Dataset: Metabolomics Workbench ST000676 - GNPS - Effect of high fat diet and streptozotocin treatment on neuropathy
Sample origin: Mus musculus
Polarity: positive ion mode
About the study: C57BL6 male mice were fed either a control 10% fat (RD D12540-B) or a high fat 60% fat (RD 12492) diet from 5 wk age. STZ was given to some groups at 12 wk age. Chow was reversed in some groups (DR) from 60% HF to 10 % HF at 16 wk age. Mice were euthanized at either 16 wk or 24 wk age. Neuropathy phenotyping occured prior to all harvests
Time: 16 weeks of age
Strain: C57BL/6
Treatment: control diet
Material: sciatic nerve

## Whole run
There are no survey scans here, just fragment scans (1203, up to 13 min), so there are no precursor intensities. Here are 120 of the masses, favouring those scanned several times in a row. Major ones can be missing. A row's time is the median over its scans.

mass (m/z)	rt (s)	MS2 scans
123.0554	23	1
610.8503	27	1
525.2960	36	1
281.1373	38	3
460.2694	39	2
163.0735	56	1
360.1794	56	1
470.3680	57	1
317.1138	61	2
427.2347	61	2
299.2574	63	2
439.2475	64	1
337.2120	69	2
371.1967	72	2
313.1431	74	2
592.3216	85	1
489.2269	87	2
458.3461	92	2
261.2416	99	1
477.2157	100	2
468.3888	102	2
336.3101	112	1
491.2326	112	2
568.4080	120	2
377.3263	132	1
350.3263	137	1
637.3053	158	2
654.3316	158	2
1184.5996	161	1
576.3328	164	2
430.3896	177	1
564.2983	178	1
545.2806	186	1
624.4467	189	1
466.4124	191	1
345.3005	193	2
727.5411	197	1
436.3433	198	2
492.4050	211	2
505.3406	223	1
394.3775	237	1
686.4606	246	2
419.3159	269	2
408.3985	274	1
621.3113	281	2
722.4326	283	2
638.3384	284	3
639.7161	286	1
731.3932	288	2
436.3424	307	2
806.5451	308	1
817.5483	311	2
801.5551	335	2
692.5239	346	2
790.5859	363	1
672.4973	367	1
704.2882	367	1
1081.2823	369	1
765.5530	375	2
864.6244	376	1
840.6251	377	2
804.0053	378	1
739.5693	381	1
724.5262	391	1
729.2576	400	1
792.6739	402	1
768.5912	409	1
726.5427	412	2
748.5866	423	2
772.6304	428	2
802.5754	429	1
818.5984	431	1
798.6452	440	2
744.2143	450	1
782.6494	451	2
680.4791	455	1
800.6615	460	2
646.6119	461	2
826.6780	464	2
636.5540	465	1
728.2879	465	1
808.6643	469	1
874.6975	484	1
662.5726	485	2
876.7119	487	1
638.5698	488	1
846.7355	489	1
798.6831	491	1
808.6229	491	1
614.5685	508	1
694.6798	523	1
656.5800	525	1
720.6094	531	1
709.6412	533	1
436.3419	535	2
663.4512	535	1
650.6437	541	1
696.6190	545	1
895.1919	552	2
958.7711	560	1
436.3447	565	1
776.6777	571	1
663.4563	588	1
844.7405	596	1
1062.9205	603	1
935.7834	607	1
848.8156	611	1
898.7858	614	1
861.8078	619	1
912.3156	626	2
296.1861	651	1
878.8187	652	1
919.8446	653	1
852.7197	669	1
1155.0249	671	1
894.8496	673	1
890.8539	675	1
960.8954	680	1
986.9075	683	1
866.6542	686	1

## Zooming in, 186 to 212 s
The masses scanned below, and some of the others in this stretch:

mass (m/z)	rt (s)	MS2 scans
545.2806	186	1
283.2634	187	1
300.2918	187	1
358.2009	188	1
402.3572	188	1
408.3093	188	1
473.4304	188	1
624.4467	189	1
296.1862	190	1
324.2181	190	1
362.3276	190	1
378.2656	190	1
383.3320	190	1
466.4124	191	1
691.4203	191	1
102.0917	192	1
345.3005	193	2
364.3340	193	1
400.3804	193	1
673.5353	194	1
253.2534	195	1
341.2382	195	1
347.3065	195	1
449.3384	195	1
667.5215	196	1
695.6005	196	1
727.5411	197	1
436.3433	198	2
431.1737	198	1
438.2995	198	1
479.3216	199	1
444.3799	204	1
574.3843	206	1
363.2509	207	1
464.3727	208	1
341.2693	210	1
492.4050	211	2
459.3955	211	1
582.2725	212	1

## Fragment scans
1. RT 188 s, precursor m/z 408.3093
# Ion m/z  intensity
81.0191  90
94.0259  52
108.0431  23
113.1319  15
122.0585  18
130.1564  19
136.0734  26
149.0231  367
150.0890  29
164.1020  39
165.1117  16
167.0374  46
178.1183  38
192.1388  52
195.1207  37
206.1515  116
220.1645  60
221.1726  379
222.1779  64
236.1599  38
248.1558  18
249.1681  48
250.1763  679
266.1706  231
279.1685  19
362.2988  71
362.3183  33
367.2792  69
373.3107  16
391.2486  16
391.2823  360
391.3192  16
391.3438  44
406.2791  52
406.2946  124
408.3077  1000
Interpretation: The ion is C24H42NO4+. This scan alone may not settle the call.

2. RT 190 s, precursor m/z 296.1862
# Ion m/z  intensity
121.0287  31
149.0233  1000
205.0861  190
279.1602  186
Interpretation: Tentatively Dibutyl phthalate, CCCCOC(=O)c1ccccc1C(=O)OCCCC or a related isomer (C16H22O4, [M+NH4]+). Estimated probability 0.53. Class: Benzene and substituted derivatives.
Peak assignments:
279.1602 C16H23O4+ loss of NH3
149.0233 C8H5O3+

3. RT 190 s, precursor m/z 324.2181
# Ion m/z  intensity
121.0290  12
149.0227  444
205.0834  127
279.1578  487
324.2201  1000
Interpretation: Formula candidates: C18H30NO4+, score 0.65. If right, neutral C18H29NO4, [M+H]+. Under C18H30NO4+: peaks explained: 279.1578 C16H23O4+, 149.0227 C8H5O3+.

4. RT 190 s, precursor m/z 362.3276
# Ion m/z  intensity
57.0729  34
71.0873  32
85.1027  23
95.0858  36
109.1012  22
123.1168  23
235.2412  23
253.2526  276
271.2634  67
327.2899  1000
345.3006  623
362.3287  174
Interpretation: Probably MG 17:0, C20H40O4, as [M+NH4]+. Estimated probability 0.83.
Peak assignments:
362.3287 C20H44NO4+ precursor
345.3006 C20H41O4+ loss of NH3
327.2899 C20H39O3+ loss of H2O + NH3
271.2634 C17H35O2+ loss of C3H9NO2
253.2526 C17H33O+

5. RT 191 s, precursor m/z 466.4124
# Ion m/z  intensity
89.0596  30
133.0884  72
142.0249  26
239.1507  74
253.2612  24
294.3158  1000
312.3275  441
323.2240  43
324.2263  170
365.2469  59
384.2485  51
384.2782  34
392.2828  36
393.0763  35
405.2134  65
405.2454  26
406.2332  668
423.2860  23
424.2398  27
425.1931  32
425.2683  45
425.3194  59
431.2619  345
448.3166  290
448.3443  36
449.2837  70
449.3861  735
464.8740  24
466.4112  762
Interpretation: Ion formula probably C25H56NO6+. This scan alone may not settle the call.

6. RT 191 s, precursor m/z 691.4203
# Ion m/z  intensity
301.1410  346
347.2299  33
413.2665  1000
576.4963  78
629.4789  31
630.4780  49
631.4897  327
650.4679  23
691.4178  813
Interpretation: Ion formula probably C40H60NaO8+. This scan alone may not settle the call. Estimated probability 0.89.
Peak assignments:
691.4178 C40H60NaO8+ precursor
301.1410 C16H22NaO4+

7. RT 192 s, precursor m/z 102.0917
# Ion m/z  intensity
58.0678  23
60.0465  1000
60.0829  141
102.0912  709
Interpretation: Ion formula probably C5H12NO+.

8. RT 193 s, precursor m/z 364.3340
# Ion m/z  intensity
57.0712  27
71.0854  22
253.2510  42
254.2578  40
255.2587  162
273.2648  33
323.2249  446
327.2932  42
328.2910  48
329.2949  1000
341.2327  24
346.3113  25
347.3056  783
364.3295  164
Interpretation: Neutral losses: NH3 to 347.3056, H2O + NH3 to 329.2949.

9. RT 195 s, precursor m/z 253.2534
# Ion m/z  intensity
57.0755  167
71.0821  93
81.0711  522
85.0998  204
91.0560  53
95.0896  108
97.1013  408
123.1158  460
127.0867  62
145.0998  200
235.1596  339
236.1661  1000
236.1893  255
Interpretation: Small ions: 123.1158 C9H15+, 97.1013 C7H13+.

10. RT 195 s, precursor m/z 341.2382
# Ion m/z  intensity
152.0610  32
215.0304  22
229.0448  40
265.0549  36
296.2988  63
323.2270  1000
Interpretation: Likely calcium adduct ion: CaC18H37O3+. Estimated probability 0.53.

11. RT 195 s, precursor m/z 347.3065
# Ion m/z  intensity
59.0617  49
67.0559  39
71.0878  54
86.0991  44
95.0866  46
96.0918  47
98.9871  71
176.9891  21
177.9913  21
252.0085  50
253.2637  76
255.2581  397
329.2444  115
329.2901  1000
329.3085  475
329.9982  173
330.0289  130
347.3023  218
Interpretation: Ion formula probably C22H39N2O+. This scan alone may not settle the call.

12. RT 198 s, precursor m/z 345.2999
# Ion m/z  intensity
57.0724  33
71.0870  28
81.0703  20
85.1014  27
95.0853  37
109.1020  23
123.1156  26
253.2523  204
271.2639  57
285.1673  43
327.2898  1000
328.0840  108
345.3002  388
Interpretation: Comes out with scan 4, and together they fit one molecule, C20H40O4, as [M+NH4]+ there and [M+H]+ here. Tentatively the lipid MG 17:0 (C20H40O4, [M+H]+). Estimated probability 0.62.
Peak assignments:
345.3002 C20H41O4+ precursor
327.2898 C20H39O3+ loss of H2O
271.2639 C17H35O2+ loss of C3H6O2
253.2523 C17H33O+ loss of C3H8O3

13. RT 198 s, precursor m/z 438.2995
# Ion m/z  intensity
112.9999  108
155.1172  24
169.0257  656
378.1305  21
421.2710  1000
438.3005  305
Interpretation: Formula candidates: C21H45NO6P+, score 0.49; C26H41NNaO3+, score 0.10. Neutral losses: NH3 to 421.2710.

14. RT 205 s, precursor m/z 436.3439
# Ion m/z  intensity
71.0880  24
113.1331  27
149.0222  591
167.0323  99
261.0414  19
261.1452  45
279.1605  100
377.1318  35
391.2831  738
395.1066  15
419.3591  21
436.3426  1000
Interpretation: Ion formula probably C26H46NO4+. This scan alone may not settle the call. Estimated probability 0.80.
Peak assignments:
436.3426 C26H46NO4+ precursor
391.2831 C24H39O4+ loss of C2H7N
149.0222 C8H5O3+
Chance of each structure for C26H42O4 [M+NH4]+:
Diisononyl phthalate, CC(C)CCCCCCOC(=O)c1ccccc1C(=O)OCCCCCCC(C)C (28%)
Dinonyl phthalate, CCCCCCCCCOC(=O)c1ccccc1C(=O)OCCCCCCCCC (7%)
2-octadecoxycarbonylbenzoic acid, CCCCCCCCCCCCCCCCCCOC(=O)c1ccccc1C(=O)O (7%)
Octyl decyl phthalate, CCCCCCCCCCOC(=O)c1ccccc1C(=O)OCCCCCCCC (5%)
other (53%)

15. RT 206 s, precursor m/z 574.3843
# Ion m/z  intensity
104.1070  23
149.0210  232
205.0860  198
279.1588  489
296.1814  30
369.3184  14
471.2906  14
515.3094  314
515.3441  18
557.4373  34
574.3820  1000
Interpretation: Ion C28H58NNaO7P+, likely [M+Na]+ of C28H58NO7P; structure open. Estimated probability 0.77. Class: Glycerophospholipids.
Peak assignments:
574.3820 C28H58NNaO7P+ precursor
515.3094 C25H49NaO7P+ loss of C3H9N
296.1814 C14H27NNaO4+
279.1588 C16H23O4+
205.0860 C12H13O3+
104.1070 C5H14NO+

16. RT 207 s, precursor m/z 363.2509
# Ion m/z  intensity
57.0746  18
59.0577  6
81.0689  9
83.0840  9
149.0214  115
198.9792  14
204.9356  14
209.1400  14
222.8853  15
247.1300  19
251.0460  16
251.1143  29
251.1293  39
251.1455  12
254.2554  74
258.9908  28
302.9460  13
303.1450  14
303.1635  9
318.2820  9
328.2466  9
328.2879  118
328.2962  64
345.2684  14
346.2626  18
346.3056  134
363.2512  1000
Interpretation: Ion formula probably C22H35O4+. This scan alone may not settle the call.

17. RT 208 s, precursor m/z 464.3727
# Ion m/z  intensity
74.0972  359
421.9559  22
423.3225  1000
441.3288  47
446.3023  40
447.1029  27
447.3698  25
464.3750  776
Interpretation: Ion formula probably C28H50NO4+. This scan alone may not settle the call.

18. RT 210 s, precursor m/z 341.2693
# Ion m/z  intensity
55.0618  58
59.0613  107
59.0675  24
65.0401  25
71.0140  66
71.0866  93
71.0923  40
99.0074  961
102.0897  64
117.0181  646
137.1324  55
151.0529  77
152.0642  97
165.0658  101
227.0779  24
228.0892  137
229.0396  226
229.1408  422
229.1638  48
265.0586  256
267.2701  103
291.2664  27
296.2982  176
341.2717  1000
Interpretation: The ion is C20H37O4+. This scan alone may not settle the call.

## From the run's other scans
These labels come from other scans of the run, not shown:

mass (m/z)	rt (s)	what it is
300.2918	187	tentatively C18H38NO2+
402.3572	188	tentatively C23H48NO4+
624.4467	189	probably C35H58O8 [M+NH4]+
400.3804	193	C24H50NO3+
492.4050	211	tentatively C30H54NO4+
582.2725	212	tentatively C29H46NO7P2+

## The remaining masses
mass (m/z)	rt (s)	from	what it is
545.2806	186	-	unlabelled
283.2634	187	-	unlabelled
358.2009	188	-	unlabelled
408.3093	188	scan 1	probably C24H42NO4+
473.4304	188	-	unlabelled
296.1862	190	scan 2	tentatively Dibutyl phthalate or an isomer, C16H22O4 [M+NH4]+, usually a lab contaminant
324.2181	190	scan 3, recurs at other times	unlabelled (perhaps background, or a peak's tail)
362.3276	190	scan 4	likely MG 17:0, C20H40O4 [M+NH4]+
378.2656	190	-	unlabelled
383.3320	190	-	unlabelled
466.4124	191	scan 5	tentatively C25H56NO6+
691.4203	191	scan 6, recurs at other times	tentatively C40H60NaO8+ (perhaps background, or a peak's tail)
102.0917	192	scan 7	tentatively C5H12NO+
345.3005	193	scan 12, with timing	probably [M+H]+ of the molecule that gives 362.3276 (likely MG 17:0)
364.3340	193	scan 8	unlabelled
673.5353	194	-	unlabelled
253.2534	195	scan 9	unlabelled
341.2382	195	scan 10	probably a calcium adduct ion
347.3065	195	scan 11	tentatively C22H39N2O+
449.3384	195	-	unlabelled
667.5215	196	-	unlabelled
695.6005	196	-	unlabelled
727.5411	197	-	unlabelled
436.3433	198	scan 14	tentatively C26H46NO4+
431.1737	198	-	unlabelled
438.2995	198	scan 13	unlabelled
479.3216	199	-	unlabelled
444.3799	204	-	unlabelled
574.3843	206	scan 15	probably C28H58NO7P [M+Na]+
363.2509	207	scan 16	tentatively C22H35O4+
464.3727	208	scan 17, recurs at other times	tentatively C28H50NO4+ (perhaps background, or a peak's tail)
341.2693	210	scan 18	probably C20H37O4+
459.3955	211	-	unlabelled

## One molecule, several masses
- At 190 s, 2 masses probably come from one molecule, likely MG 17:0 (C20H40O4): 362.3276 [M+NH4]+ and 345.3005 [M+H]+.